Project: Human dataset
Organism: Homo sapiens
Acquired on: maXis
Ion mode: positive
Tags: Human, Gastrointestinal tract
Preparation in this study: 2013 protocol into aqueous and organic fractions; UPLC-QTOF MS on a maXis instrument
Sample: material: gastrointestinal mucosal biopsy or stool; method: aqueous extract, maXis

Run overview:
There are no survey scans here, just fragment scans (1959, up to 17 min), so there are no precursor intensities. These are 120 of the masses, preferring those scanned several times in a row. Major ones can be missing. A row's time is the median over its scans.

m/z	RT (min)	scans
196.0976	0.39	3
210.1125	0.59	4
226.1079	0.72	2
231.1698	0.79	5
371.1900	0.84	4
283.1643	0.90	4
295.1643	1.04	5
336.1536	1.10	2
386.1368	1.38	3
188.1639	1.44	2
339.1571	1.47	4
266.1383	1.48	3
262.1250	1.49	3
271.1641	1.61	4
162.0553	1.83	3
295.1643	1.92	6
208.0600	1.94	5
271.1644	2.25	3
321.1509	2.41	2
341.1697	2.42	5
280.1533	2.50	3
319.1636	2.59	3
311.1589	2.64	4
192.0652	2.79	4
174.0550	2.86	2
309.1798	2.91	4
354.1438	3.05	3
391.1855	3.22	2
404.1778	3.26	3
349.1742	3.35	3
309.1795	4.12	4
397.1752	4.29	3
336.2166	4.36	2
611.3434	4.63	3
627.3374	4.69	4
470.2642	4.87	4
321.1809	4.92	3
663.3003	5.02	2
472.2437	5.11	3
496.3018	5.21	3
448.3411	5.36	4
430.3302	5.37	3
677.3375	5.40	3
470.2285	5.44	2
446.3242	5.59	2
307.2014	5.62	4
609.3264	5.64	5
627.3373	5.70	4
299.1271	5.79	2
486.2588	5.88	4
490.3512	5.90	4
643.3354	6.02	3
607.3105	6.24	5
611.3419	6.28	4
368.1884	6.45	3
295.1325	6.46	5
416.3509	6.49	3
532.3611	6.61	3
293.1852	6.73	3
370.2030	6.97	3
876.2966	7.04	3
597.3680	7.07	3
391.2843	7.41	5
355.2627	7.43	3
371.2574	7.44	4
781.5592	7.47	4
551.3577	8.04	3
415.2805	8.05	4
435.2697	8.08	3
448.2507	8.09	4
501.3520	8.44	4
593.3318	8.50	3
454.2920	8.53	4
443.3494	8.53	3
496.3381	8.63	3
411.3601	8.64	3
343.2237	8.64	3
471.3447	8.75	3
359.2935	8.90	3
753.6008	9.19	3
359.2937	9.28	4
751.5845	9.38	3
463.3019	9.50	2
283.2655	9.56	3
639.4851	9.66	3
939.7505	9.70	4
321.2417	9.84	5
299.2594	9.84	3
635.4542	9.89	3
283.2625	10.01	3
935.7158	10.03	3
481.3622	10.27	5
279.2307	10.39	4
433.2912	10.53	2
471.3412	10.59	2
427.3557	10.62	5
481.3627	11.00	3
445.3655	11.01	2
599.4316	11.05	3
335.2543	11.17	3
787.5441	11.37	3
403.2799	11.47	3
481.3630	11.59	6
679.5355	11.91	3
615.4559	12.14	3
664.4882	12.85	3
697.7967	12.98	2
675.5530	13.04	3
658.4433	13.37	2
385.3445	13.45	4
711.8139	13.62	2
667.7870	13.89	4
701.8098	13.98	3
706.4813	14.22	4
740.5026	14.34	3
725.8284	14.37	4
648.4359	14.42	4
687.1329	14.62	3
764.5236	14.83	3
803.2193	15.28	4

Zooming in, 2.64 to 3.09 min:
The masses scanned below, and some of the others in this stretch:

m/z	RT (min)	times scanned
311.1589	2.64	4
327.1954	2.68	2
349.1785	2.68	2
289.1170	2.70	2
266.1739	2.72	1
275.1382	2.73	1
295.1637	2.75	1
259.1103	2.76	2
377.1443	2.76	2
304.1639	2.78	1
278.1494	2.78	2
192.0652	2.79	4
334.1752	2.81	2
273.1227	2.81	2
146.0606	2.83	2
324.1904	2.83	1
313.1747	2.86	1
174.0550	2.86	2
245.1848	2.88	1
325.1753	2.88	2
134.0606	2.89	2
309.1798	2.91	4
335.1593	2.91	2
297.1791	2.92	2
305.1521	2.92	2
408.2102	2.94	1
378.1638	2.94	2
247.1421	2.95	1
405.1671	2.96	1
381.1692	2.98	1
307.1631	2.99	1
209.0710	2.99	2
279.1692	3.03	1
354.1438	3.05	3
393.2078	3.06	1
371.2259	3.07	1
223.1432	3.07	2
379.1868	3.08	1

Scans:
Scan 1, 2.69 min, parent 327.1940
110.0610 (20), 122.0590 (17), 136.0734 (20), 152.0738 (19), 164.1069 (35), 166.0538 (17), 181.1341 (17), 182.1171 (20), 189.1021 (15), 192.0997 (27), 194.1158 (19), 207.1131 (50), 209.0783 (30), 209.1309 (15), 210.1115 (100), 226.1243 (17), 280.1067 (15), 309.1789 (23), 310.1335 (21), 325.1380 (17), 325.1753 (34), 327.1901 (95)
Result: By mass alone: 164.1069 C10H14NO+. No confident formula. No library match.

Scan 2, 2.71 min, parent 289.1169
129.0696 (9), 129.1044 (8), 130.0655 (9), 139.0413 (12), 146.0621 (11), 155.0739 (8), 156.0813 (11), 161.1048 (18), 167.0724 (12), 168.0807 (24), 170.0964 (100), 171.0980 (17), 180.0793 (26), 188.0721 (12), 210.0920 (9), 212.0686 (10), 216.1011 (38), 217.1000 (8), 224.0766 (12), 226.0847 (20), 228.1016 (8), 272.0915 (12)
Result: Likely formula C15H16N2O4 ([M+H]+, ion C15H17N2O4+). Confidence 0.94.
Assigned peaks:
  272.0915 C15H14NO4+ loss of NH3
  228.1016 C14H14NO2+ loss of CH3NO2
  226.0847 C14H12NO2+ loss of CH5NO2
  216.1011 C13H14NO2+ loss of C2H3NO2
  210.0920 C14H12NO+ loss of CH5NO3
  170.0964 C12H12N+
  168.0807 C12H10N+
  167.0724 C12H9N+•
  156.0813 C11H10N+
  130.0655 C9H8N+
  129.0696 C10H9+
Ranked candidates for C15H16N2O4 [M+H]+:
  O=C(O)CCC1NC(C(=O)O)Cc2c1[nH]c1ccccc21 (0.49)
  O=C(O)CCC1(C(=O)O)NCCc2c1[nH]c1ccccc21 (0.09)
  something else (0.42)

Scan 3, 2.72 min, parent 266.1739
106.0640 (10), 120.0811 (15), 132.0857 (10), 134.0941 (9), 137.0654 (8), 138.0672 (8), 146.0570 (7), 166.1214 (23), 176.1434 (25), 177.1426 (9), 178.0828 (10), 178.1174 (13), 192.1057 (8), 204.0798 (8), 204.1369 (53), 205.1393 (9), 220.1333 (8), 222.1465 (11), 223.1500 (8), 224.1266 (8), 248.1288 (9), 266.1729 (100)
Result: Neutral losses: C3H6 to 224.1266, C2H6O to 220.1333. By mass alone: 120.0811 C8H10N+. Commonly read as 120.0811 (phenylalanine immonium), though other structures fit. No confident formula. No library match.

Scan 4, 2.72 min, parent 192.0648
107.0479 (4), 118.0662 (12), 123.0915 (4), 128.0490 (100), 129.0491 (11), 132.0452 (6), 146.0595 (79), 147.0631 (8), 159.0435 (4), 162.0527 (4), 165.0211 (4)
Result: The ion is C10H10NO3+. Another ion of the same compound would help confirm this. Confidence 0.96.
Assigned peaks:
  146.0595 C9H8NO+ loss of CH2O2
  132.0452 C8H6NO+ loss of C2H4O2
  128.0490 C9H6N+ loss of CH2O2 + H2O

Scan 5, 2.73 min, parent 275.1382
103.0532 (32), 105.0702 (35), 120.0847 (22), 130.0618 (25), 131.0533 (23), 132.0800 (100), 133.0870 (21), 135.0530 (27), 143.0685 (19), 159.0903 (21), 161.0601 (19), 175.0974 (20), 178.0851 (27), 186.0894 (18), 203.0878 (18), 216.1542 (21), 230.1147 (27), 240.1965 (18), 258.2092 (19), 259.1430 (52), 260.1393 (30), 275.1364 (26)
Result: Likely formula C15H18N2O3 ([M+H]+, ion C15H19N2O3+).

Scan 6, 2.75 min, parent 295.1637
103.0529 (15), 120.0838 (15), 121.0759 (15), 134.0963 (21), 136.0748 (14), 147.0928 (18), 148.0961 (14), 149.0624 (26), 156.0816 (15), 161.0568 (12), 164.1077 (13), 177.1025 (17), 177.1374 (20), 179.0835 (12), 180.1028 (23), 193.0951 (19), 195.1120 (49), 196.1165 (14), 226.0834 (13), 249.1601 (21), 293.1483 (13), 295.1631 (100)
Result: Likely formula C15H22N2O4 ([M+H]+, ion C15H23N2O4+).

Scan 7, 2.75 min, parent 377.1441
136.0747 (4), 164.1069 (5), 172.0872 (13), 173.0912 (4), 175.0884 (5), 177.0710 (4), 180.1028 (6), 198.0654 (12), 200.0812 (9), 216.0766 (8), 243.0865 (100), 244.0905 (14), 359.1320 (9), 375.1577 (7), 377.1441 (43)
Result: [M+H]+ of C17H20N4O6, probably Riboflavin, Cc1cc2nc3c(=O)[nH]c(=O)nc-3n(CC(O)C(O)C(O)CO)c2cc1C. Confidence 0.89. Class: Pteridines and derivatives.
Assigned peaks:
  377.1441 C17H21N4O6+ (precursor)
  216.0766 C11H10N3O2+
  200.0812 C11H10N3O+
  198.0654 C11H8N3O+
  172.0872 C10H10N3+
  164.1069 C10H14NO+
  136.0747 C8H10NO+
Ranked candidates for C17H20N4O6 [M+H]+:
  Riboflavin, Cc1cc2nc3c(=O)[nH]c(=O)nc-3n(CC(O)C(O)C(O)CO)c2cc1C (0.89)
  something else (0.11)

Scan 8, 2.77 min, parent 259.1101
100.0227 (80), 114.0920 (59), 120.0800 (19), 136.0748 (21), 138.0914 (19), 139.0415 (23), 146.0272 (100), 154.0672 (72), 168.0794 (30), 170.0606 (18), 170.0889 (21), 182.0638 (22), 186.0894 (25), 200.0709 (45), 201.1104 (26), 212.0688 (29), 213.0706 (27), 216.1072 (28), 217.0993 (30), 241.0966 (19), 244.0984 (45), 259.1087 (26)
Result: Tentative composition C11H19N2O3S+. This scan alone may not settle the call.

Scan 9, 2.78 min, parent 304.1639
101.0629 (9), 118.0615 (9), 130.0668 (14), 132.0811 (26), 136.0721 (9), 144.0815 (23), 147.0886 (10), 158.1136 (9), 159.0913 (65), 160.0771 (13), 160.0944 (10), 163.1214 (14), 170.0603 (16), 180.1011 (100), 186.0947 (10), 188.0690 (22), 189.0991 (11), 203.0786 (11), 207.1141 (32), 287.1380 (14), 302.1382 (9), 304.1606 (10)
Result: Likely formula C16H21N3O3 ([M+H]+, ion C16H22N3O3+). Confidence 0.72.
Assigned peaks:
  287.1380 C16H19N2O3+ loss of NH3
  180.1011 C10H14NO2+
  170.0603 C11H8NO+
  159.0913 C10H11N2+
  144.0815 C10H10N+
  136.0721 C3H10N3O3+
  132.0811 C9H10N+
  118.0615 C3H8N3O2+
Ranked candidates for C16H21N3O3 [M+H]+:
  tryptophylvaline, CC(C)C(NC(=O)C(N)Cc1c[nH]c2ccccc12)C(=O)O (0.21)
  CCCC(NC(=O)C(N)Cc1c[nH]c2ccccc12)C(=O)O (in silico) (0.04)
  Val-trp, CC(C)C(N)C(=O)NC(Cc1c[nH]c2ccccc12)C(=O)O (0.04)
  2-(2-aminopentanoylamino)-3-(1H-indol-3-yl)propanoic acid, CCCC(N)C(=O)NC(Cc1c[nH]c2ccccc12)C(=O)O (0.04)
  something else (0.67)

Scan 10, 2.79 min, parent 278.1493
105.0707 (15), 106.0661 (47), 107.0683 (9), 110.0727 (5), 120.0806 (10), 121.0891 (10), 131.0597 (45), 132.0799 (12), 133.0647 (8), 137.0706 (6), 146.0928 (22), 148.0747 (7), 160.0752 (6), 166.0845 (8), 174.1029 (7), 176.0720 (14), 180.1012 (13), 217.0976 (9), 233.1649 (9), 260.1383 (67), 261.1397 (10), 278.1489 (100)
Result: Tentative composition C14H20N3O3+. Confidence 0.77.
Assigned peaks:
  278.1489 C14H20N3O3+ (precursor)
  260.1383 C14H18N3O2+ loss of H2O
  217.0976 C12H13N2O2+ loss of C2H7NO
  180.1012 C10H14NO2+ loss of C4H6N2O
  174.1029 C10H12N3+
  160.0752 C10H10NO+
  148.0747 C9H10NO+
  146.0928 C5H12N3O2+
  137.0706 C7H9N2O+
  132.0799 C9H10N+
  131.0597 C8H7N2+
  121.0891 C8H11N+•
  120.0806 C8H10N+
  105.0707 C8H9+

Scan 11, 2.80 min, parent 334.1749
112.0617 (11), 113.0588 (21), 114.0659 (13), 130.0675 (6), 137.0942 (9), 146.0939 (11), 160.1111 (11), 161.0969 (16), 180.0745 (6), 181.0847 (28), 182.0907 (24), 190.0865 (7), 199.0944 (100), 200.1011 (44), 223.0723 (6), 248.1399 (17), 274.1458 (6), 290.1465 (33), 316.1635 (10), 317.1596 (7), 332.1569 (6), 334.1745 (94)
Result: By mass alone: 160.1111 C11H14N+, 114.0659 C4H8N3O+. No confident formula. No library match.

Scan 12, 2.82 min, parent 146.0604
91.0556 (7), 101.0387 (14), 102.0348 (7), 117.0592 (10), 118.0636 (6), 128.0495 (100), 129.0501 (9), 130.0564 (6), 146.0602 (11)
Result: The ion is C9H8NO+. This scan alone may not settle the call. Confidence 0.94.
Assigned peaks:
  146.0602 C9H8NO+ (precursor)
  128.0495 C9H6N+ loss of H2O
  101.0387 C8H5+ loss of CH3NO

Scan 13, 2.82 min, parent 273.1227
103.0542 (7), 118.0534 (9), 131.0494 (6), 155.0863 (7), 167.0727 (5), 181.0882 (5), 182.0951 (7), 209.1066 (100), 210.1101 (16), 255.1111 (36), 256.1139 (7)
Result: Likely formula C15H16N2O3 ([M+H]+, ion C15H17N2O3+). Confidence 0.98. Class: Carboxylic acids and derivatives.
Assigned peaks:
  255.1111 C15H15N2O2+ loss of H2O
  209.1066 C14H13N2+ loss of CH2O2 + H2O
  155.0863 C12H11+
  131.0494 C9H7O+
  103.0542 C8H7+

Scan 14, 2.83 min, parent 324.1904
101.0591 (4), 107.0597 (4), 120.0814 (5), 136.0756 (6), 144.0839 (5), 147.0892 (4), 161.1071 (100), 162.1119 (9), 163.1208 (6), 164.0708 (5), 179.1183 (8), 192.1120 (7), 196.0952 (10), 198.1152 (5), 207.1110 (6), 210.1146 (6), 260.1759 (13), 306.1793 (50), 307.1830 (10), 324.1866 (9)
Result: Tentative composition C16H26N3O4+. Confidence 0.68.
Assigned peaks:
  306.1793 C16H24N3O3+ loss of H2O
  260.1759 C15H22N3O+ loss of CH2O2 + H2O
  192.1120 C10H14N3O+
  179.1183 C10H15N2O+
  164.0708 C9H10NO2+
  161.1071 C10H13N2+
  136.0756 C8H10NO+
  120.0814 C8H10N+
  107.0597 C6H7N2+
  101.0591 C5H9O2+

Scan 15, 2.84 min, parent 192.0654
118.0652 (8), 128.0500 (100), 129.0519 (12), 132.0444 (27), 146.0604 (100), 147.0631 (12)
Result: [M+H]+, C10H9NO3, O=C(O)CC1C(O)=Nc2ccccc21, (2-oxo-2,3-dihydro-1H-indol-3-yl)acetic acid [level 2].
Assigned peaks:
  146.0604 C9H8NO+ loss of CH2O2
  132.0444 C8H6NO+ (*C1C(O)=Nc2ccccc21)
  128.0500 C9H6N+ loss of CH2O2 + H2O
  118.0652 C8H8N+ loss of C2H2O3

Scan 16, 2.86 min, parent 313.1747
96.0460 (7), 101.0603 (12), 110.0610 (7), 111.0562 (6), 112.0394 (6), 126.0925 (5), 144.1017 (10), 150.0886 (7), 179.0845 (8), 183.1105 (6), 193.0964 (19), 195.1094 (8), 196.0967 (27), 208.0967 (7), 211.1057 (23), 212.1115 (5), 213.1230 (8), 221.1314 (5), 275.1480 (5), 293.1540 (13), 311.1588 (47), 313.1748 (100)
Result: By mass alone: 112.0394 C5H6NO2+, 101.0603 C5H9O2+. No confident formula. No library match.

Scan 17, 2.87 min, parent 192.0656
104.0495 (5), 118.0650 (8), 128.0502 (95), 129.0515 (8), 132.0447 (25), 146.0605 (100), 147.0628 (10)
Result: [M+H]+, C10H9NO3, C1(O)=Nc2ccccc2C1CC(=O)O, (2-oxo-2,3-dihydro-1H-indol-3-yl)acetic acid [level 2].
Assigned peaks:
  146.0605 C9H8NO+ loss of CH2O2
  132.0447 C8H6NO+ (*C1C(O)=Nc2ccccc21)
  128.0502 C9H6N+ loss of CH2O2 + H2O
  118.0650 C8H8N+ loss of C2H2O3
  104.0495 C7H6N+ loss of C3H4O3

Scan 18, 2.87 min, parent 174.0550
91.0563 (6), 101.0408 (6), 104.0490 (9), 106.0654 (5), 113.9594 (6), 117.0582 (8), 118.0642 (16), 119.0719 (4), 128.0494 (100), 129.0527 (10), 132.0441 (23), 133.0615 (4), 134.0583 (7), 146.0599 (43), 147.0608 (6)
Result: Appears at about the same time as scan 15, and together they fit one molecule, C10H9NO3, as [M+H]+ there and [M+H-H2O]+ here. So this ion is probably C10H8NO2+.
Assigned peaks:
  146.0599 C9H8NO+ loss of CO
  132.0441 C8H6NO+ loss of C2H2O
  128.0494 C9H6N+ loss of CH2O2
  118.0642 C8H8N+ loss of C2O2
  104.0490 C7H6N+ loss of C3H2O2

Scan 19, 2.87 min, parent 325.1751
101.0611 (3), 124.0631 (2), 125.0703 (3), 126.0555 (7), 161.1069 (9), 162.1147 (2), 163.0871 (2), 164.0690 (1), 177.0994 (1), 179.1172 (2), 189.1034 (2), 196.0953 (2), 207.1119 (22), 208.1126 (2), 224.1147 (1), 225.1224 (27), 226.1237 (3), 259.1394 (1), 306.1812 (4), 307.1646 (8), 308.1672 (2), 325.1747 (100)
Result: Likely formula C16H24N2O5 ([M+H]+, ion C16H25N2O5+). This scan alone may not settle the call. Confidence 0.72.
Assigned peaks:
  325.1747 C16H25N2O5+ (precursor)
  307.1646 C16H23N2O4+ loss of H2O
  225.1224 C11H17N2O3+
  207.1119 C11H15N2O2+
  179.1172 C10H15N2O+
  163.0871 C9H11N2O+
  161.1069 C10H13N2+
  126.0555 C6H8NO2+
  125.0703 C6H9N2O+

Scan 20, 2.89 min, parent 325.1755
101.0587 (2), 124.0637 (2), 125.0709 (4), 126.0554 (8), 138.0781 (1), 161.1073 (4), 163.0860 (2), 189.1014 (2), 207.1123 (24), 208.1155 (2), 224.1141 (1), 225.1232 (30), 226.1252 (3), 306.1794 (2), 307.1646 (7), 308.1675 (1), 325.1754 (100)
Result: Tentative composition C16H25N2O5+. This scan alone may not settle the call. Confidence 0.73.
Assigned peaks:
  325.1754 C16H25N2O5+ (precursor)
  307.1646 C16H23N2O4+ loss of H2O
  225.1232 C11H17N2O3+
  207.1123 C11H15N2O2+
  189.1014 C11H13N2O+
  163.0860 C9H11N2O+
  161.1073 C10H13N2+
  126.0554 C6H8NO2+
  125.0709 C6H9N2O+
  101.0587 C5H9O2+

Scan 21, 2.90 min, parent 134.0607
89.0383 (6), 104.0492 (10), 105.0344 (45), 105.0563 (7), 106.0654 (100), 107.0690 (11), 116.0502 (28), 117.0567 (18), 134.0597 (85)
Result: Neutral losses: H2O to 116.0502, CO to 106.0654. By mass alone: 116.0502 C8H6N+, 106.0654 C7H8N+, 104.0492 C7H6N+, 89.0383 C7H5+. No confident formula. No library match.

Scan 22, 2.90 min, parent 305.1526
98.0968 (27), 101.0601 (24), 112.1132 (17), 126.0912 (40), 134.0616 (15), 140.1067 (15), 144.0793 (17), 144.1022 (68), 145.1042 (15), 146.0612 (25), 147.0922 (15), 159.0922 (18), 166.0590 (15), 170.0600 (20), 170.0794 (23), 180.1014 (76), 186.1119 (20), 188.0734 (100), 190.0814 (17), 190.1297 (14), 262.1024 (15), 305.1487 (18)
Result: By mass alone: 144.1022 C7H14NO2+, 101.0601 C5H9O2+, 98.0968 C6H12N+. No confident formula. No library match.

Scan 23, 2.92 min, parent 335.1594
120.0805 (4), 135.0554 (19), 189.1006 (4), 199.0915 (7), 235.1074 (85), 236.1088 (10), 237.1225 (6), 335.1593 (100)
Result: Likely formula C17H22N2O5 ([M+H]+, ion C17H23N2O5+). Confidence 0.83.
Assigned peaks:
  335.1593 C17H23N2O5+ (precursor)
  237.1225 C12H17N2O3+ loss of C5H6O2
  235.1074 C12H15N2O3+
  135.0554 C7H7N2O+
  120.0805 C8H10N+

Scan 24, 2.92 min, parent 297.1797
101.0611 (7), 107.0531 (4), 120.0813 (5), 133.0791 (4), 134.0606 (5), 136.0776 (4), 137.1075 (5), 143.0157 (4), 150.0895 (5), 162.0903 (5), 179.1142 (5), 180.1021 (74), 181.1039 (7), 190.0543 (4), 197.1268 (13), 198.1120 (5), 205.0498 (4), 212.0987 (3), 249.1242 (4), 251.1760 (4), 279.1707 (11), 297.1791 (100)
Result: Likely formula C15H24N2O4 ([M+H]+, ion C15H25N2O4+). Confidence 0.85.
Assigned peaks:
  297.1791 C15H25N2O4+ (precursor)
  279.1707 C15H23N2O3+ loss of H2O
  251.1760 C14H23N2O2+ loss of CH2O2
  249.1242 C13H17N2O3+
  198.1120 C10H16NO3+ loss of C5H9NO
  180.1021 C10H14NO2+
  162.0903 C10H12NO+
  137.1075 C8H13N2+
  134.0606 C8H8NO+
  120.0813 C8H10N+

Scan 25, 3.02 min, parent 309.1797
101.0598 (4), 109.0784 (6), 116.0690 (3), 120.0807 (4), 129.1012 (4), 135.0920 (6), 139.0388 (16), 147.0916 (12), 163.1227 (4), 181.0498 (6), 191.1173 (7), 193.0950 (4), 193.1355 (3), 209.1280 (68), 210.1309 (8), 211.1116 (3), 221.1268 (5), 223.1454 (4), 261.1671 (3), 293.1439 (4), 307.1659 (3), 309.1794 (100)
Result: Tentative composition C16H25N2O4+. Confidence 0.67.
Assigned peaks:
  309.1794 C16H25N2O4+ (precursor)
  211.1116 C15H15O+
  209.1280 C11H17N2O2+
  191.1173 C11H15N2O+
  181.0498 C9H9O4+
  163.1227 C10H15N2+
  147.0916 C9H11N2+
  139.0388 C7H7O3+
  135.0920 C8H11N2+
  129.1012 C6H13N2O+
  120.0807 C8H10N+
  101.0598 C5H9O2+

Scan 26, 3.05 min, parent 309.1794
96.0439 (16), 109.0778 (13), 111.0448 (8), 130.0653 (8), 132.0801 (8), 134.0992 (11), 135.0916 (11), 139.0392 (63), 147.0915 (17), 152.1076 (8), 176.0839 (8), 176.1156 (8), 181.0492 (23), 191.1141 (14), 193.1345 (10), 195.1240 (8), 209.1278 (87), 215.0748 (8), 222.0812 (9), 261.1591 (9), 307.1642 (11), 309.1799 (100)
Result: Likely formula C16H24N2O4 ([M+H]+, ion C16H25N2O4+). Confidence 0.82.
Assigned peaks:
  309.1799 C16H25N2O4+ (precursor)
  261.1591 C15H21N2O2+ loss of CH4O2
  209.1278 C11H17N2O2+
  193.1345 C11H17N2O+
  181.0492 C9H9O4+
  152.1076 C9H14NO+
  147.0915 C9H11N2+
  139.0392 C7H7O3+
  135.0916 C8H11N2+
  132.0801 C9H10N+
  130.0653 C9H8N+
  111.0448 C6H7O2+
  96.0439 C5H6NO+

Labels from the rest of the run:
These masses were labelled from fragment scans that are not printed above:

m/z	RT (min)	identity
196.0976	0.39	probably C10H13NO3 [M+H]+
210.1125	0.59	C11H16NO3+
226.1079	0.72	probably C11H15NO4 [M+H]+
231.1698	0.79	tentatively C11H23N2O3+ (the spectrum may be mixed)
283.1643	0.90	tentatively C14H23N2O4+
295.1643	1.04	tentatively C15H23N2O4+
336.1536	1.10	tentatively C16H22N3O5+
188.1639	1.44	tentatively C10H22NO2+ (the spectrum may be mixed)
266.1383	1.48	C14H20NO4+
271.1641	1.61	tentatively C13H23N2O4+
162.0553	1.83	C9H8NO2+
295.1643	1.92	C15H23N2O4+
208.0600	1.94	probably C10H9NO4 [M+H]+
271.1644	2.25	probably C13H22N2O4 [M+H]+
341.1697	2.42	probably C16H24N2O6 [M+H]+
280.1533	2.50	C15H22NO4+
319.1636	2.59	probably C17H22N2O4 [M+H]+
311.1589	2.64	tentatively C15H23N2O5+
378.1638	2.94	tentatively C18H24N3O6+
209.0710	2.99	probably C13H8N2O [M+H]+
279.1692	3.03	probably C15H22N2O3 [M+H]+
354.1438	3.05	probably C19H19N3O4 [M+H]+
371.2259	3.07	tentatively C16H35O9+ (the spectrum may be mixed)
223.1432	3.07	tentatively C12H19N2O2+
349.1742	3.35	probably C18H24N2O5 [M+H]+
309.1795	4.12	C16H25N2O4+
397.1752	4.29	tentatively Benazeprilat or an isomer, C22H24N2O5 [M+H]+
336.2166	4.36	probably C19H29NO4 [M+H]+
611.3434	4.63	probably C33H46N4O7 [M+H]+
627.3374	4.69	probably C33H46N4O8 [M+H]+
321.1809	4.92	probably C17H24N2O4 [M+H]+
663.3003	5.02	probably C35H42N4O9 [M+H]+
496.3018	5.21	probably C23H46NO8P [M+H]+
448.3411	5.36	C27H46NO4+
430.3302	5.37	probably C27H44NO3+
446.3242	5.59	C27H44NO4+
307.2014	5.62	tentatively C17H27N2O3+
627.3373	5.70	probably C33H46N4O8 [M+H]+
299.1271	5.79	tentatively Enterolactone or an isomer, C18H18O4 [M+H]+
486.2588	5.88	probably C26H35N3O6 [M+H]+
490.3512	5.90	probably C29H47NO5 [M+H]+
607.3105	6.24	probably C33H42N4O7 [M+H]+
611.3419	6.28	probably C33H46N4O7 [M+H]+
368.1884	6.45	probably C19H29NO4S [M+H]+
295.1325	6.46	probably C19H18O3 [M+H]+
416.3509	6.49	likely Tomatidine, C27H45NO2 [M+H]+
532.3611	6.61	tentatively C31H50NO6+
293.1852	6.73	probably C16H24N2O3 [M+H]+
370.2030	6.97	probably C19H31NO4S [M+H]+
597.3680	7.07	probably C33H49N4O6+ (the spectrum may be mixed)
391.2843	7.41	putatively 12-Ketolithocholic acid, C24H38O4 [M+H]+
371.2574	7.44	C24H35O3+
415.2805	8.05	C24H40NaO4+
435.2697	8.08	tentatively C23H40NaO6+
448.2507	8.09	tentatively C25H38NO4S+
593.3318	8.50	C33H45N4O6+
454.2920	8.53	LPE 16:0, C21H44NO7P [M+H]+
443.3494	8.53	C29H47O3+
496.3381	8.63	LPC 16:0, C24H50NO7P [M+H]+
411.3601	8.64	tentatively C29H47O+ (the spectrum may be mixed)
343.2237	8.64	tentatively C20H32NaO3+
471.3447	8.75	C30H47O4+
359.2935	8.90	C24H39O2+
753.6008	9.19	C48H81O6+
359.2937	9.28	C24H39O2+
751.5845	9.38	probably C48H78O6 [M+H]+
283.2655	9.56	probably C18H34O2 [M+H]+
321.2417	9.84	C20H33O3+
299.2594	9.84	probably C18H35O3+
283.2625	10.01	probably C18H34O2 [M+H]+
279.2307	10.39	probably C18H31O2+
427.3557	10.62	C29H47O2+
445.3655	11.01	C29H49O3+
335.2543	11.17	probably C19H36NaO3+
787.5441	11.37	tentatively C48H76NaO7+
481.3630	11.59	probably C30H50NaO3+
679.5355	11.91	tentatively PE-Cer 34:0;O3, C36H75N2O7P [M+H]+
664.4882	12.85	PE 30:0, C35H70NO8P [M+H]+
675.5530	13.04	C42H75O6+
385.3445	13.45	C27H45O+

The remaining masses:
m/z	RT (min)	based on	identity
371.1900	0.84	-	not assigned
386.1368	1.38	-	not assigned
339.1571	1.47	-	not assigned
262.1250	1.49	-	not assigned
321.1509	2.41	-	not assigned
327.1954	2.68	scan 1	not assigned
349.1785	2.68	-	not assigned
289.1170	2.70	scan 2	probably C15H16N2O4 [M+H]+
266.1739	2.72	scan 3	not assigned
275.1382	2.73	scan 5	probably C15H18N2O3 [M+H]+
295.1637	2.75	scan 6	probably C15H22N2O4 [M+H]+
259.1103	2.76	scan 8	tentatively C11H19N2O3S+
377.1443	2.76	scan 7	likely Riboflavin, C17H20N4O6 [M+H]+
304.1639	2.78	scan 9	probably C16H21N3O3 [M+H]+
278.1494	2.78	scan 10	tentatively C14H20N3O3+
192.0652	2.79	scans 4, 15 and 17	putatively (2-oxo-2,3-dihydro-1H-indol-3-yl)acetic acid, C10H9NO3 [M+H]+
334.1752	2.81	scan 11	not assigned
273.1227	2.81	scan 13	probably C15H16N2O3 [M+H]+
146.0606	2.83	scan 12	probably C9H8NO+
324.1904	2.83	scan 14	tentatively C16H26N3O4+
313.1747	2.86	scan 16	not assigned
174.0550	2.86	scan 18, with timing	probably [M+H-H2O]+ of the molecule that gives 192.0652 (putatively (2-oxo-2,3-dihydro-1H-indol-3-yl)acetic acid)
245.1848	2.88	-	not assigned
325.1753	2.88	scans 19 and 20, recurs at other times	probably C16H24N2O5 [M+H]+ (perhaps background, or a peak's tail)
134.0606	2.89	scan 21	not assigned
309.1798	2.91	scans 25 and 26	probably C16H24N2O4 [M+H]+
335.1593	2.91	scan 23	probably C17H22N2O5 [M+H]+
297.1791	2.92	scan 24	probably C15H24N2O4 [M+H]+
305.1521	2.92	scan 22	not assigned
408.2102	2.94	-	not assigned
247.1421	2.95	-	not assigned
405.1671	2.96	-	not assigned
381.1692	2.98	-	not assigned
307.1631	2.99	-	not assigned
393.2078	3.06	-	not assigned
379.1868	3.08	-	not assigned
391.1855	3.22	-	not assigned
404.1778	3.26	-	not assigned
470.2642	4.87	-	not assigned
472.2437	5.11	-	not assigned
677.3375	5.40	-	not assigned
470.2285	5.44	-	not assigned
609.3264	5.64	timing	probably [M+H-H2O]+ of the molecule that gives 627.3373 (C33H46N4O8)
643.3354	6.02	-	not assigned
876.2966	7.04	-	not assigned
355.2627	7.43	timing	probably [M+H-2H2O]+ of the molecule that gives 391.2843 (putatively 12-Ketolithocholic acid)
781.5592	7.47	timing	probably [2M+H]+ of the molecule that gives 391.2843 (putatively 12-Ketolithocholic acid)
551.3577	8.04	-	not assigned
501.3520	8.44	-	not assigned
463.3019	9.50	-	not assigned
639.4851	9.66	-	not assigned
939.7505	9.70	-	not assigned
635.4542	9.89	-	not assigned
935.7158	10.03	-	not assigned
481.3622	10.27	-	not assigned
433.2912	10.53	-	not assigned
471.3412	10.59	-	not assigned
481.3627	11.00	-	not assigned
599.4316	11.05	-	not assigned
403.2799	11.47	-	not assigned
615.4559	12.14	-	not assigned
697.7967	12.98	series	probably an ethoxylated polymer, in a series with steps of C2H4O
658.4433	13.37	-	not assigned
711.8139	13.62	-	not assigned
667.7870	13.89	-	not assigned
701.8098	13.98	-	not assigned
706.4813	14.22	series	probably an ethoxylated polymer, in a series with steps of C2H4O
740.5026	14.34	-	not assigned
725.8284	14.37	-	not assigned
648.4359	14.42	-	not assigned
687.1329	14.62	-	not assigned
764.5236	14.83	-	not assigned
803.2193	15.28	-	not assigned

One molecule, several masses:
- At 2.79 min, 2 masses probably come from one molecule, putatively (2-oxo-2,3-dihydro-1H-indol-3-yl)acetic acid (C10H9NO3): 192.0652 [M+H]+ and 174.0550 [M+H-H2O]+.
- At 5.70 min, 2 masses probably come from one molecule, C33H46N4O8: 627.3373 [M+H]+ and 609.3264 [M+H-H2O]+.
- At 7.41 min, 3 masses probably come from one molecule, putatively 12-Ketolithocholic acid (C24H38O4): 391.2843 [M+H]+, 355.2627 [M+H-2H2O]+ and 781.5592 [2M+H]+.